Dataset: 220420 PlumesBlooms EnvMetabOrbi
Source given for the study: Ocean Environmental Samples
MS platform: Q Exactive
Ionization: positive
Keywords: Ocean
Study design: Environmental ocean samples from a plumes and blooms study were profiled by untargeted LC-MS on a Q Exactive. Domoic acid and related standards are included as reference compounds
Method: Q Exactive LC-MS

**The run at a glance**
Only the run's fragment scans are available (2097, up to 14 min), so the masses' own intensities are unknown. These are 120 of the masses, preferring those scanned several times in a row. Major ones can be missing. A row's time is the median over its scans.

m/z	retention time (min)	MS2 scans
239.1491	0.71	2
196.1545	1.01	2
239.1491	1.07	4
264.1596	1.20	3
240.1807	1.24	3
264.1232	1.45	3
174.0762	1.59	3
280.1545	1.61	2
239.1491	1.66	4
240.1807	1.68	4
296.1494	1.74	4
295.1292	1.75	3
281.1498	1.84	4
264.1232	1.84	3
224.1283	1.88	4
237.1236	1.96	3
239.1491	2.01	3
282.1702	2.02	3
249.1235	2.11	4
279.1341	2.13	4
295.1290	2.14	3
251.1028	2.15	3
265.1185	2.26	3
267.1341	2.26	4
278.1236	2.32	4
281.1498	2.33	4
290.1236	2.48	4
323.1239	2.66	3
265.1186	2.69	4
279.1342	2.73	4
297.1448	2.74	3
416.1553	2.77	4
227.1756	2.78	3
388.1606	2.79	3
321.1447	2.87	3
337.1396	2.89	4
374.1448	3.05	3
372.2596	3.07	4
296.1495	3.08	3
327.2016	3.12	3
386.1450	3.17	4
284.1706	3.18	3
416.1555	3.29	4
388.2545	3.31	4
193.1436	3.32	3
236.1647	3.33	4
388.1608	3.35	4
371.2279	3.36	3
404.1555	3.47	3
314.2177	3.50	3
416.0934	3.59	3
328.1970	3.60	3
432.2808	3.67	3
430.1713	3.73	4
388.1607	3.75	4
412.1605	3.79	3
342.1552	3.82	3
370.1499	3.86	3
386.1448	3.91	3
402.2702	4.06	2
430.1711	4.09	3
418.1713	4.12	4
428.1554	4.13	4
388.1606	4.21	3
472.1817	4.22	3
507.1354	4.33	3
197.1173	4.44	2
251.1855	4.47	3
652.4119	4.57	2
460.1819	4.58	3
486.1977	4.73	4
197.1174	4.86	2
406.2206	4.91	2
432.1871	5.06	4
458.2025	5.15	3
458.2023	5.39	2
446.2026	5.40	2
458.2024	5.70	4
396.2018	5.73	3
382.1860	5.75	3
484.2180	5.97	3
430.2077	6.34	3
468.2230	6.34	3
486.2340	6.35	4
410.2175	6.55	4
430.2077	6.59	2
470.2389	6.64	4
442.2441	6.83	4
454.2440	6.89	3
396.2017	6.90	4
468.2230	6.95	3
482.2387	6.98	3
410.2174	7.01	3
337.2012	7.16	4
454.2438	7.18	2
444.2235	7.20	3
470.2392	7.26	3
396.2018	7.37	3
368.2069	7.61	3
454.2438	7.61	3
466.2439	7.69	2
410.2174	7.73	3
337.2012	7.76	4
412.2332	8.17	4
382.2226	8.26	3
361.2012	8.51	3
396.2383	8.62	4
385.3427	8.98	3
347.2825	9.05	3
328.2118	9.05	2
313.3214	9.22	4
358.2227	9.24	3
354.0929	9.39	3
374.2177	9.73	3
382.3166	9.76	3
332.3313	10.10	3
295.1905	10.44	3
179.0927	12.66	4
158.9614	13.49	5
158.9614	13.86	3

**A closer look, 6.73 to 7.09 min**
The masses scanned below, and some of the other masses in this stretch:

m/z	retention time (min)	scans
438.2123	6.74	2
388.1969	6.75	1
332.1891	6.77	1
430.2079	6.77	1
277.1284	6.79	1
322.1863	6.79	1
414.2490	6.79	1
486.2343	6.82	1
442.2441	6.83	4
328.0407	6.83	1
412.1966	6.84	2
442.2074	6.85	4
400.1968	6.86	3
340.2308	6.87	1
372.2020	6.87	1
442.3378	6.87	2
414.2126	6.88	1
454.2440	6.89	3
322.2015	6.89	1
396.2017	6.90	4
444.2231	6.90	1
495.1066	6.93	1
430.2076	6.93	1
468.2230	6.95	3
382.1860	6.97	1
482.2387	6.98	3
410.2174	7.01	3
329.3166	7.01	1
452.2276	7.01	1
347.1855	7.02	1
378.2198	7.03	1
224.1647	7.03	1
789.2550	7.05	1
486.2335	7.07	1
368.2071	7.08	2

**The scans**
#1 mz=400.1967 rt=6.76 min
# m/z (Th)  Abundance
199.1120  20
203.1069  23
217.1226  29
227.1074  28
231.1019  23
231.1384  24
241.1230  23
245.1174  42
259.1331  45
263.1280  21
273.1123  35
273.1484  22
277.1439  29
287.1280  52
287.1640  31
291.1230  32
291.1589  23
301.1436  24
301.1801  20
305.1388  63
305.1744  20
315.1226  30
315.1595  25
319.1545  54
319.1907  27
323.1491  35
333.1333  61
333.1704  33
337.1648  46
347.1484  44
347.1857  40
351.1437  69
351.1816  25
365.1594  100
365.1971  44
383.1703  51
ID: Likely formula C19H26O8 ([M+NH4]+, ion C19H30NO8+). Estimated probability 0.99.
Assigned peaks:
m/z 199.1120 C14H15O+
m/z 203.1069 C13H15O2+
m/z 217.1226 C14H17O2+
m/z 231.1384 C15H19O2+
m/z 241.1230 C16H17O2+
m/z 259.1331 C16H19O3+
m/z 263.1280 C15H19O4+
m/z 273.1123 C16H17O4+
m/z 273.1484 C17H21O3+
m/z 277.1439 C16H21O4+
m/z 287.1280 C17H19O4+
m/z 287.1640 C18H23O3+
m/z 291.1230 C16H19O5+
m/z 291.1589 C17H23O4+
m/z 301.1436 C18H21O4+
m/z 305.1388 C17H21O5+
m/z 305.1744 C18H25O4+ loss of CH5NO4
m/z 315.1226 C18H19O5+
m/z 319.1545 C18H23O5+
m/z 323.1491 C17H23O6+ loss of C2H7NO2
m/z 333.1333 C18H21O6+
m/z 337.1648 C18H25O6+ loss of CH5NO2
m/z 347.1484 C19H23O6+ loss of 2 H2O + NH3
m/z 351.1437 C18H23O7+
m/z 365.1594 C19H25O7+ loss of H2O + NH3
m/z 383.1703 C19H27O8+ loss of NH3

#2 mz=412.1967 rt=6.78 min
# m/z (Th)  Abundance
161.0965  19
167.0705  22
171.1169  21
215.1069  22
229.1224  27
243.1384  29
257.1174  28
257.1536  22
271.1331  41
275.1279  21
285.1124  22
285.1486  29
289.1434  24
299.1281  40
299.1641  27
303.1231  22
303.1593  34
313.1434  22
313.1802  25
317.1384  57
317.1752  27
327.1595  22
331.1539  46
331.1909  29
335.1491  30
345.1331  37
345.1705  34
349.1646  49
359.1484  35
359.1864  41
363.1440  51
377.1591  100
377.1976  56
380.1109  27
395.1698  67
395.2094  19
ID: Likely formula C20H26O8 ([M+NH4]+, ion C20H30NO8+). Estimated probability 0.97.
Assigned peaks:
m/z 161.0965 C11H13O+
m/z 167.0705 C9H11O3+
m/z 171.1169 C13H15+
m/z 215.1069 C14H15O2+
m/z 229.1224 C15H17O2+
m/z 243.1384 C16H19O2+
m/z 257.1536 C17H21O2+
m/z 271.1331 C17H19O3+
m/z 275.1279 C16H19O4+
m/z 285.1124 C17H17O4+
m/z 285.1486 C18H21O3+
m/z 289.1434 C17H21O4+
m/z 299.1281 C18H19O4+
m/z 299.1641 C19H23O3+
m/z 303.1231 C17H19O5+
m/z 303.1593 C18H23O4+
m/z 313.1434 C19H21O4+
m/z 317.1384 C18H21O5+
m/z 317.1752 C19H25O4+ loss of CH5NO4
m/z 331.1539 C19H23O5+
m/z 335.1491 C18H23O6+ loss of C2H7NO2
m/z 345.1331 C19H21O6+
m/z 349.1646 C19H25O6+ loss of CH5NO2
m/z 359.1484 C20H23O6+ loss of 2 H2O + NH3
m/z 363.1440 C19H23O7+
m/z 377.1591 C20H25O7+ loss of H2O + NH3
m/z 395.1698 C20H27O8+ loss of NH3

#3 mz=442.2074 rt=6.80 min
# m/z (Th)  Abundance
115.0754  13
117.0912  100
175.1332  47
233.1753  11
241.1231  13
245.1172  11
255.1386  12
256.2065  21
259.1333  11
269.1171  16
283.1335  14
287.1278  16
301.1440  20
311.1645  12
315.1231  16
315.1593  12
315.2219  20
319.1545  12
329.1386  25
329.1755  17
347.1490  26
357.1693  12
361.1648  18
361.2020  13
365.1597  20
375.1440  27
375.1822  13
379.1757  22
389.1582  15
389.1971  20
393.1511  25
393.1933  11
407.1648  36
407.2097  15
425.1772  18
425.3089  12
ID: The ion is C21H32NO9+. Estimated probability 0.92.
Assigned peaks:
m/z 115.0754 C6H11O2+
m/z 117.0912 C6H13O2+
m/z 175.1332 C9H19O3+
m/z 233.1753 C12H25O4+
m/z 241.1231 C16H17O2+
m/z 245.1172 C15H17O3+
m/z 256.2065 C18H26N+
m/z 259.1333 C16H19O3+
m/z 283.1335 C18H19O3+
m/z 301.1440 C18H21O4+
m/z 311.1645 C20H23O3+
m/z 315.1231 C18H19O5+
m/z 315.1593 C19H23O4+
m/z 319.1545 C18H23O5+
m/z 329.1386 C19H21O5+
m/z 329.1755 C20H25O4+
m/z 347.1490 C19H23O6+
m/z 361.1648 C20H25O6+
m/z 365.1597 C19H25O7+ loss of C2H7NO2
m/z 375.1440 C20H23O7+
m/z 379.1757 C20H27O7+ loss of CH5NO2

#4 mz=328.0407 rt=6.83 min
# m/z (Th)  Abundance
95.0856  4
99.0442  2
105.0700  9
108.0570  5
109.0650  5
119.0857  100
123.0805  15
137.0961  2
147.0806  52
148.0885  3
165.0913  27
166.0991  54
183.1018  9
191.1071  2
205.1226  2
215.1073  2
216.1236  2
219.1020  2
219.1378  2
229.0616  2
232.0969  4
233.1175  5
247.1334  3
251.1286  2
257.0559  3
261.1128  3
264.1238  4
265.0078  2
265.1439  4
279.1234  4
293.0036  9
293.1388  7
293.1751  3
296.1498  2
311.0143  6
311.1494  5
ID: Fragments with one fitting formula: 123.0805 C8H11O+, 119.0857 C9H11+, 105.0700 C8H9+. Candidate ion formulas, none certain: C14H15ClNO4S+ 0.40.

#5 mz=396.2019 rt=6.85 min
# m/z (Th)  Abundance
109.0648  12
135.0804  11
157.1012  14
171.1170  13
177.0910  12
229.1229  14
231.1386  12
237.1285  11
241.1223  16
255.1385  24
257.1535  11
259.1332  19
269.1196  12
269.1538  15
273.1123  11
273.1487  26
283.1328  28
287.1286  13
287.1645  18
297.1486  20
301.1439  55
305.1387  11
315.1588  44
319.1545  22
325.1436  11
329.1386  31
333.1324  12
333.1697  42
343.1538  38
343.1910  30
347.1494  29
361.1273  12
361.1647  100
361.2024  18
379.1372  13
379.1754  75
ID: Likely formula C20H26O7 ([M+NH4]+, ion C20H30NO7+). Estimated probability 0.96.
Assigned peaks:
m/z 109.0648 C7H9O+
m/z 135.0804 C9H11O+
m/z 157.1012 C12H13+
m/z 171.1170 C13H15+
m/z 177.0910 C11H13O2+
m/z 229.1229 C15H17O2+
m/z 231.1386 C15H19O2+
m/z 237.1285 C17H17O+
m/z 255.1385 C17H19O2+
m/z 257.1535 C17H21O2+
m/z 259.1332 C16H19O3+
m/z 269.1538 C18H21O2+
m/z 273.1487 C17H21O3+
m/z 283.1328 C18H19O3+
m/z 287.1286 C17H19O4+
m/z 287.1645 C18H23O3+
m/z 297.1486 C19H21O3+
m/z 301.1439 C18H21O4+
m/z 305.1387 C17H21O5+ loss of C3H9NO2
m/z 315.1588 C19H23O4+
m/z 319.1545 C18H23O5+ loss of C2H7NO2
m/z 325.1436 C20H21O4+
m/z 329.1386 C19H21O5+
m/z 333.1697 C19H25O5+ loss of CH5NO2
m/z 343.1538 C20H23O5+ loss of 2 H2O + NH3
m/z 347.1494 C19H23O6+
m/z 361.1647 C20H25O6+ loss of H2O + NH3
m/z 379.1754 C20H27O7+ loss of NH3

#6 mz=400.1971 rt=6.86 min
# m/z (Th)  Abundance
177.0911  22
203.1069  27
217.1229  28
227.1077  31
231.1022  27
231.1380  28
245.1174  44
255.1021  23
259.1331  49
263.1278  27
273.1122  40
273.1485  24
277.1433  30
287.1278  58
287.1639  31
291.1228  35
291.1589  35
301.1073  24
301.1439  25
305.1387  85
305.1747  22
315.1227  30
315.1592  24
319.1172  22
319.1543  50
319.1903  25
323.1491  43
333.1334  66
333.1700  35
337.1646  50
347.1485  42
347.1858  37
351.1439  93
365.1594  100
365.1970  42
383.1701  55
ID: Likely formula C19H26O8 ([M+NH4]+, ion C19H30NO8+). Estimated probability 0.97.
Assigned peaks:
m/z 177.0911 C11H13O2+
m/z 203.1069 C13H15O2+
m/z 217.1229 C14H17O2+
m/z 231.1380 C15H19O2+
m/z 255.1021 C16H15O3+
m/z 259.1331 C16H19O3+
m/z 263.1278 C15H19O4+
m/z 273.1122 C16H17O4+
m/z 273.1485 C17H21O3+
m/z 277.1433 C16H21O4+
m/z 287.1278 C17H19O4+
m/z 287.1639 C18H23O3+
m/z 291.1228 C16H19O5+
m/z 291.1589 C17H23O4+
m/z 301.1073 C17H17O5+
m/z 301.1439 C18H21O4+
m/z 305.1387 C17H21O5+
m/z 305.1747 C18H25O4+ loss of CH5NO4
m/z 315.1227 C18H19O5+
m/z 319.1172 C17H19O6+
m/z 319.1543 C18H23O5+
m/z 323.1491 C17H23O6+ loss of C2H7NO2
m/z 333.1334 C18H21O6+
m/z 337.1646 C18H25O6+ loss of CH5NO2
m/z 347.1485 C19H23O6+ loss of 2 H2O + NH3
m/z 351.1439 C18H23O7+
m/z 365.1594 C19H25O7+ loss of H2O + NH3
m/z 383.1701 C19H27O8+ loss of NH3

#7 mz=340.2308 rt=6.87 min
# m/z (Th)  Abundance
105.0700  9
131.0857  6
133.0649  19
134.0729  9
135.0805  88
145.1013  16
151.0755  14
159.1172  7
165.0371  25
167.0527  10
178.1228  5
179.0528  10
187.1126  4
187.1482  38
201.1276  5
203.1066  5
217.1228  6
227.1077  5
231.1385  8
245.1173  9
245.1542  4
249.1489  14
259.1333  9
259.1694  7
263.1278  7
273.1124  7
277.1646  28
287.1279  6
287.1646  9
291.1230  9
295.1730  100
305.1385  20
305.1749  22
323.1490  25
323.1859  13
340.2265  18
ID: The ion is C19H34NO2S+. Estimated probability 0.91.
Assigned peaks:
m/z 105.0700 C8H9+
m/z 131.0857 C10H11+
m/z 133.0649 C9H9O+
m/z 135.0805 C9H11O+
m/z 145.1013 C11H13+
m/z 151.0755 C9H11O2+
m/z 159.1172 C12H15+
m/z 165.0371 C9H9OS+
m/z 167.0527 C9H11OS+
m/z 178.1228 C11H16NO+
m/z 179.0528 C10H11OS+
m/z 187.1126 C13H15O+
m/z 187.1482 C14H19+
m/z 295.1730 C17H27O2S+ loss of C2H7N

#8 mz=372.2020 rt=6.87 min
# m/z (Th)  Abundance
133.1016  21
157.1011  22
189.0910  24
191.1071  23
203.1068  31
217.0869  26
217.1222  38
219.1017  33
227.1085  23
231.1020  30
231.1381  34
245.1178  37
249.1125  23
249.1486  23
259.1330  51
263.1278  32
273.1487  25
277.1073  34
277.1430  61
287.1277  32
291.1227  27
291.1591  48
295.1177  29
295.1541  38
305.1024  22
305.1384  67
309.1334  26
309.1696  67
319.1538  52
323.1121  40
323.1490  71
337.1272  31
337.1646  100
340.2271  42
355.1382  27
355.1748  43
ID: Likely formula C18H26O7 ([M+NH4]+, ion C18H30NO7+). Estimated probability 0.98. Class: Prenol lipids.
Assigned peaks:
m/z 133.1016 C10H13+
m/z 157.1011 C12H13+
m/z 189.0910 C12H13O2+
m/z 191.1071 C12H15O2+
m/z 203.1068 C13H15O2+
m/z 231.1381 C15H19O2+
m/z 245.1178 C15H17O3+
m/z 249.1486 C15H21O3+
m/z 259.1330 C16H19O3+
m/z 263.1278 C15H19O4+
m/z 273.1487 C17H21O3+
m/z 277.1073 C15H17O5+
m/z 277.1430 C16H21O4+
m/z 287.1277 C17H19O4+
m/z 291.1227 C16H19O5+
m/z 291.1591 C17H23O4+
m/z 295.1177 C15H19O6+
m/z 295.1541 C16H23O5+ loss of C2H7NO2
m/z 305.1384 C17H21O5+
m/z 309.1334 C16H21O6+
m/z 309.1696 C17H25O5+ loss of CH5NO2
m/z 319.1538 C18H23O5+ loss of 2 H2O + NH3
m/z 323.1490 C17H23O6+
m/z 337.1646 C18H25O6+ loss of H2O + NH3
m/z 355.1748 C18H27O7+ loss of NH3

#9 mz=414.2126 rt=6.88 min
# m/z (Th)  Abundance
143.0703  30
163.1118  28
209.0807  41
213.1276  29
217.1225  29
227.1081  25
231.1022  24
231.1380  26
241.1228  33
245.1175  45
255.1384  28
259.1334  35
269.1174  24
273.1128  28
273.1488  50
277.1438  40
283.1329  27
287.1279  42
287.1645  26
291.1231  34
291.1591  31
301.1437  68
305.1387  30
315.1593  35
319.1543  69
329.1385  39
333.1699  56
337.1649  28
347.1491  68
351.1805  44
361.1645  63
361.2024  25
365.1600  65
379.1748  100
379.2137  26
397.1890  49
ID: Likely formula C20H28O8 ([M+NH4]+, ion C20H32NO8+). Estimated probability 0.96.
Assigned peaks:
m/z 143.0703 C7H11O3+
m/z 163.1118 C11H15O+
m/z 209.0807 C11H13O4+
m/z 213.1276 C15H17O+
m/z 217.1225 C14H17O2+
m/z 231.1380 C15H19O2+
m/z 255.1384 C17H19O2+
m/z 269.1174 C17H17O3+
m/z 273.1488 C17H21O3+
m/z 277.1438 C16H21O4+
m/z 283.1329 C18H19O3+
m/z 287.1279 C17H19O4+
m/z 287.1645 C18H23O3+
m/z 291.1591 C17H23O4+
m/z 301.1437 C18H21O4+
m/z 305.1387 C17H21O5+
m/z 315.1593 C19H23O4+
m/z 319.1543 C18H23O5+
m/z 329.1385 C19H21O5+
m/z 333.1699 C19H25O5+
m/z 337.1649 C18H25O6+ loss of C2H7NO2
m/z 347.1491 C19H23O6+
m/z 351.1805 C19H27O6+ loss of CH5NO2
m/z 361.1645 C20H25O6+ loss of 2 H2O + NH3
m/z 365.1600 C19H25O7+
m/z 379.1748 C20H27O7+ loss of H2O + NH3

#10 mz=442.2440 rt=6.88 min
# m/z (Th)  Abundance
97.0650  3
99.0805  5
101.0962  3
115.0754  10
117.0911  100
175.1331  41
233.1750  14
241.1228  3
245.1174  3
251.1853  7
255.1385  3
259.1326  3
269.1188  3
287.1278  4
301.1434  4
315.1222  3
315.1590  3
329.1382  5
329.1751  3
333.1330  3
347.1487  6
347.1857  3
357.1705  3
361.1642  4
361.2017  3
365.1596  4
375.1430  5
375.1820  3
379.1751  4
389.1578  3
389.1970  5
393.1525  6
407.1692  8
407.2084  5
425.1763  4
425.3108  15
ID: Likely formula C22H32O8 ([M+NH4]+, ion C22H36NO8+). Estimated probability 0.91.
Assigned peaks:
m/z 99.0805 C6H11O+
m/z 115.0754 C6H11O2+
m/z 117.0911 C6H13O2+
m/z 175.1331 C9H19O3+
m/z 233.1750 C12H25O4+
m/z 251.1853 C12H27O5+
m/z 329.1382 C19H21O5+
m/z 347.1487 C19H23O6+
m/z 361.1642 C20H25O6+
m/z 379.1751 C20H27O7+
m/z 389.1970 C22H29O6+ loss of 2 H2O + NH3

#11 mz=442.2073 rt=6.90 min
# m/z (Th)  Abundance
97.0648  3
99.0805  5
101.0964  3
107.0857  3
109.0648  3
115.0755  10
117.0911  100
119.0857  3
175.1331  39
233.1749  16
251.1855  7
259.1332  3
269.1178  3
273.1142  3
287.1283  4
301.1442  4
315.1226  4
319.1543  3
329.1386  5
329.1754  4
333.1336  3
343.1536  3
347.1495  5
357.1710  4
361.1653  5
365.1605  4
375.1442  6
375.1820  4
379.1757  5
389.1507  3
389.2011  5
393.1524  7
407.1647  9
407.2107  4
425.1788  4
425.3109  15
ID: Likely formula C21H28O9 ([M+NH4]+, ion C21H32NO9+). Estimated probability 0.96.
Assigned peaks:
m/z 99.0805 C6H11O+
m/z 115.0755 C6H11O2+
m/z 117.0911 C6H13O2+
m/z 175.1331 C9H19O3+
m/z 233.1749 C12H25O4+
m/z 251.1855 C12H27O5+
m/z 329.1386 C19H21O5+
m/z 347.1495 C19H23O6+
m/z 361.1653 C20H25O6+
m/z 365.1605 C19H25O7+ loss of C2H7NO2
m/z 375.1442 C20H23O7+
m/z 379.1757 C20H27O7+ loss of CH5NO2

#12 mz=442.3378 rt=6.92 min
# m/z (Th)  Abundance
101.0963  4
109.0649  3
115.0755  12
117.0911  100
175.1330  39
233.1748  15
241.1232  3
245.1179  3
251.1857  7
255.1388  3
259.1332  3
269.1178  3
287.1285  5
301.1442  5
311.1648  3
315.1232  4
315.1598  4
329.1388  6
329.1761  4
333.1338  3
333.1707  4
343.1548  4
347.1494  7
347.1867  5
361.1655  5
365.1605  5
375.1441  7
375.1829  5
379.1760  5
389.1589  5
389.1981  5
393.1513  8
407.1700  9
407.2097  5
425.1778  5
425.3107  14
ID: Likely PPG (7), CC(O)COC(C)COC(C)COC(C)COC(C)COC(C)COC(C)CO or a close isomer (C21H44O8, [M+NH4]+). Estimated probability 0.73. Class: Organooxygen compounds. This scan alone may not settle the call.
Assigned peaks:
m/z 115.0755 C6H11O2+
m/z 117.0911 C6H13O2+
m/z 175.1330 C9H19O3+
m/z 233.1748 C12H25O4+
m/z 251.1857 C12H27O5+
m/z 425.3107 C21H45O8+ loss of NH3

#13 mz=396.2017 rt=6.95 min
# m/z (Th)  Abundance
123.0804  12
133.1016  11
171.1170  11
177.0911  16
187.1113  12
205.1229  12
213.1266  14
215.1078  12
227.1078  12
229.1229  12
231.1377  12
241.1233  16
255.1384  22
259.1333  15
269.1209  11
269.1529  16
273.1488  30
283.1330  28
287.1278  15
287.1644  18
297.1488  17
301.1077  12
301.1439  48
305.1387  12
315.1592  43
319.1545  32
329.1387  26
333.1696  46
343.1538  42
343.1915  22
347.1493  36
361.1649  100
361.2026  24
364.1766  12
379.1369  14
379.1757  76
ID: Likely formula C20H26O7 ([M+NH4]+, ion C20H30NO7+). Estimated probability 0.98.
Assigned peaks:
m/z 123.0804 C8H11O+
m/z 133.1016 C10H13+
m/z 171.1170 C13H15+
m/z 177.0911 C11H13O2+
m/z 187.1113 C13H15O+
m/z 205.1229 C13H17O2+
m/z 215.1078 C14H15O2+
m/z 229.1229 C15H17O2+
m/z 231.1377 C15H19O2+
m/z 255.1384 C17H19O2+
m/z 259.1333 C16H19O3+
m/z 273.1488 C17H21O3+
m/z 283.1330 C18H19O3+
m/z 287.1278 C17H19O4+
m/z 287.1644 C18H23O3+
m/z 297.1488 C19H21O3+
m/z 301.1077 C17H17O5+
m/z 301.1439 C18H21O4+
m/z 305.1387 C17H21O5+ loss of C3H9NO2
m/z 315.1592 C19H23O4+
m/z 319.1545 C18H23O5+ loss of C2H7NO2
m/z 329.1387 C19H21O5+
m/z 333.1696 C19H25O5+ loss of CH5NO2
m/z 343.1538 C20H23O5+ loss of 2 H2O + NH3
m/z 347.1493 C19H23O6+
m/z 361.1649 C20H25O6+ loss of H2O + NH3
m/z 364.1766 C19H26NO6+ loss of CH4O
m/z 379.1757 C20H27O7+ loss of NH3

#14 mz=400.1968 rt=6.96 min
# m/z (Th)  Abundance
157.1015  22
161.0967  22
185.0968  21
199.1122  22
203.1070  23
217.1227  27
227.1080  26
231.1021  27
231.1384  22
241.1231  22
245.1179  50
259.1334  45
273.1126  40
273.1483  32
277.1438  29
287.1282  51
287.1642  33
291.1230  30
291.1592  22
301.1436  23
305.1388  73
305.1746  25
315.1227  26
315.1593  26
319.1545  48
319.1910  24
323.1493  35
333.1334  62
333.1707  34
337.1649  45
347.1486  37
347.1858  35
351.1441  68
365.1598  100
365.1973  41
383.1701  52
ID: Likely formula C19H26O8 ([M+NH4]+, ion C19H30NO8+). Estimated probability 0.98.
Assigned peaks:
m/z 157.1015 C12H13+
m/z 161.0967 C11H13O+
m/z 185.0968 C13H13O+
m/z 199.1122 C14H15O+
m/z 203.1070 C13H15O2+
m/z 217.1227 C14H17O2+
m/z 231.1384 C15H19O2+
m/z 241.1231 C16H17O2+
m/z 259.1334 C16H19O3+
m/z 273.1126 C16H17O4+
m/z 273.1483 C17H21O3+
m/z 277.1438 C16H21O4+
m/z 287.1282 C17H19O4+
m/z 287.1642 C18H23O3+
m/z 291.1230 C16H19O5+
m/z 291.1592 C17H23O4+
m/z 301.1436 C18H21O4+
m/z 305.1388 C17H21O5+
m/z 305.1746 C18H25O4+ loss of CH5NO4
m/z 315.1227 C18H19O5+
m/z 319.1545 C18H23O5+
m/z 323.1493 C17H23O6+ loss of C2H7NO2
m/z 333.1334 C18H21O6+
m/z 337.1649 C18H25O6+ loss of CH5NO2
m/z 347.1486 C19H23O6+ loss of 2 H2O + NH3
m/z 351.1441 C18H23O7+
m/z 365.1598 C19H25O7+ loss of H2O + NH3
m/z 383.1701 C19H27O8+ loss of NH3

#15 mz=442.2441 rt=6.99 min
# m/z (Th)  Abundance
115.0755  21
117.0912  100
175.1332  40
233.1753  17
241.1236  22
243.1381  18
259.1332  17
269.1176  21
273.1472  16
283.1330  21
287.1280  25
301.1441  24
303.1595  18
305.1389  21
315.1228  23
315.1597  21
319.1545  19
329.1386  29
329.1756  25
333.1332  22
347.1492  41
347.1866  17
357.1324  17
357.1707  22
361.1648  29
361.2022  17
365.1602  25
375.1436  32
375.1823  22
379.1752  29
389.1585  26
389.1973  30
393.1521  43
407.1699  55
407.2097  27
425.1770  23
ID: Likely formula C22H32O8 ([M+NH4]+, ion C22H36NO8+). Estimated probability 0.94.
Assigned peaks:
m/z 115.0755 C6H11O2+
m/z 117.0912 C6H13O2+
m/z 175.1332 C9H19O3+
m/z 233.1753 C12H25O4+
m/z 243.1381 C16H19O2+
m/z 315.1597 C19H23O4+
m/z 329.1386 C19H21O5+
m/z 329.1756 C20H25O4+
m/z 347.1492 C19H23O6+
m/z 347.1866 C20H27O5+
m/z 357.1707 C21H25O5+
m/z 361.1648 C20H25O6+
m/z 361.2022 C21H29O5+
m/z 365.1602 C19H25O7+
m/z 379.1752 C20H27O7+
m/z 389.1973 C22H29O6+ loss of 2 H2O + NH3

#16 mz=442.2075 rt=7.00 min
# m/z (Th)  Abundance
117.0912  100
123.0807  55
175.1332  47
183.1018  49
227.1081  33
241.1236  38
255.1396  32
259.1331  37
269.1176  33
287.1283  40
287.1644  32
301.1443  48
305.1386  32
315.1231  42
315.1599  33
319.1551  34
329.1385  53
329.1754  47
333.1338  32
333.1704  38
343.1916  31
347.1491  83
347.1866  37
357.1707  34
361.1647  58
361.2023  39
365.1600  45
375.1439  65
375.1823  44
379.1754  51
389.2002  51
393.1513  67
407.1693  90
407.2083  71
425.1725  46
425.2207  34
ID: Likely formula C21H28O9 ([M+NH4]+, ion C21H32NO9+). Estimated probability 0.96.
Assigned peaks:
m/z 117.0912 C6H13O2+
m/z 123.0807 C8H11O+
m/z 175.1332 C9H19O3+
m/z 183.1018 C10H15O3+
m/z 259.1331 C16H19O3+
m/z 287.1644 C18H23O3+
m/z 301.1443 C18H21O4+
m/z 305.1386 C17H21O5+
m/z 315.1231 C18H19O5+
m/z 315.1599 C19H23O4+
m/z 319.1551 C18H23O5+
m/z 329.1385 C19H21O5+
m/z 329.1754 C20H25O4+
m/z 333.1338 C18H21O6+
m/z 333.1704 C19H25O5+
m/z 347.1491 C19H23O6+
m/z 347.1866 C20H27O5+ loss of CH5NO4
m/z 361.1647 C20H25O6+
m/z 365.1600 C19H25O7+ loss of C2H7NO2
m/z 375.1439 C20H23O7+
m/z 379.1754 C20H27O7+ loss of CH5NO2
m/z 407.1693 C21H27O8+ loss of H2O + NH3

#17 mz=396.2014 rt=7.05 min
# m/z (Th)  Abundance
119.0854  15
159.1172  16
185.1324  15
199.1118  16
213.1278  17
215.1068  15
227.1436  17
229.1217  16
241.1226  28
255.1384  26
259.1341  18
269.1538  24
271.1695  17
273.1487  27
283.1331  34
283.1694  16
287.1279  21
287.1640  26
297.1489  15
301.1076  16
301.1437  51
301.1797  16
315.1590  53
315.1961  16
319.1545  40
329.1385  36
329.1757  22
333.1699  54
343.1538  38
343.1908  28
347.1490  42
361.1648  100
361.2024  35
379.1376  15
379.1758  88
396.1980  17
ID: Likely formula C20H26O7 ([M+NH4]+, ion C20H30NO7+). Estimated probability 0.97.
Assigned peaks:
m/z 119.0854 C9H11+
m/z 159.1172 C12H15+
m/z 185.1324 C14H17+
m/z 199.1118 C14H15O+
m/z 213.1278 C15H17O+
m/z 215.1068 C14H15O2+
m/z 227.1436 C16H19O+
m/z 229.1217 C15H17O2+
m/z 255.1384 C17H19O2+
m/z 259.1341 C16H19O3+
m/z 269.1538 C18H21O2+
m/z 271.1695 C18H23O2+
m/z 273.1487 C17H21O3+
m/z 283.1331 C18H19O3+
m/z 283.1694 C19H23O2+
m/z 287.1279 C17H19O4+
m/z 287.1640 C18H23O3+
m/z 297.1489 C19H21O3+
m/z 301.1076 C17H17O5+
m/z 301.1437 C18H21O4+
m/z 301.1797 C19H25O3+ loss of CH5NO4
m/z 315.1590 C19H23O4+
m/z 319.1545 C18H23O5+ loss of C2H7NO2
m/z 329.1385 C19H21O5+
m/z 333.1699 C19H25O5+ loss of CH5NO2
m/z 343.1538 C20H23O5+ loss of 2 H2O + NH3
m/z 347.1490 C19H23O6+
m/z 361.1648 C20H25O6+ loss of H2O + NH3
m/z 379.1758 C20H27O7+ loss of NH3
m/z 396.1980 C20H30NO7+ precursor

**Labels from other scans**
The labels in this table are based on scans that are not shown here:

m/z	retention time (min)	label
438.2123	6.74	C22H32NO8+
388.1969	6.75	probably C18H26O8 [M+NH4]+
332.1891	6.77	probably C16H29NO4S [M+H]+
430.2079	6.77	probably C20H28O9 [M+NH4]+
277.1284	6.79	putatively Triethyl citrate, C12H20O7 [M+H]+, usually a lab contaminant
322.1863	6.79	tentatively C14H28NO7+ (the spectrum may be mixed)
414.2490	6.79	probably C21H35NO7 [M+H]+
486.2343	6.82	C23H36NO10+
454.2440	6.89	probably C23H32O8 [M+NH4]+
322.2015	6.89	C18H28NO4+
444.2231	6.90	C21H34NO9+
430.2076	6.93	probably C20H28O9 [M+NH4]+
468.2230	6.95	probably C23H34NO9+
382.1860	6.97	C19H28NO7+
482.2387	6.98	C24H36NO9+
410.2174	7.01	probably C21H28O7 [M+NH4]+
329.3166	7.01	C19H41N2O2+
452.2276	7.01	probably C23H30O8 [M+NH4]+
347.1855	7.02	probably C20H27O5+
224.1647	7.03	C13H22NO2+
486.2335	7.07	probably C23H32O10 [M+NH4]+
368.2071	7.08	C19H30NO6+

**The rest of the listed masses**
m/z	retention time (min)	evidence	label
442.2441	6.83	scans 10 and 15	probably C22H32O8 [M+NH4]+
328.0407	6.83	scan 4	no label
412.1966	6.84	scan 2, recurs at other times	probably C20H26O8 [M+NH4]+ (perhaps background, or a peak's tail)
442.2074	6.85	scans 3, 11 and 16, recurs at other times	probably C21H28O9 [M+NH4]+ (perhaps background, or a peak's tail)
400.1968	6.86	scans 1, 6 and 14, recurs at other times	probably C19H26O8 [M+NH4]+ (perhaps background, or a peak's tail)
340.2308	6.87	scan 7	C19H34NO2S+
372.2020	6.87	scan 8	probably C18H26O7 [M+NH4]+
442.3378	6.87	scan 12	likely PPG (7) or an isomer, C21H44O8 [M+NH4]+, usually a lab contaminant
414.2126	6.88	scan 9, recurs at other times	probably C20H28O8 [M+NH4]+ (perhaps background, or a peak's tail)
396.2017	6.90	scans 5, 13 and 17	probably C20H26O7 [M+NH4]+
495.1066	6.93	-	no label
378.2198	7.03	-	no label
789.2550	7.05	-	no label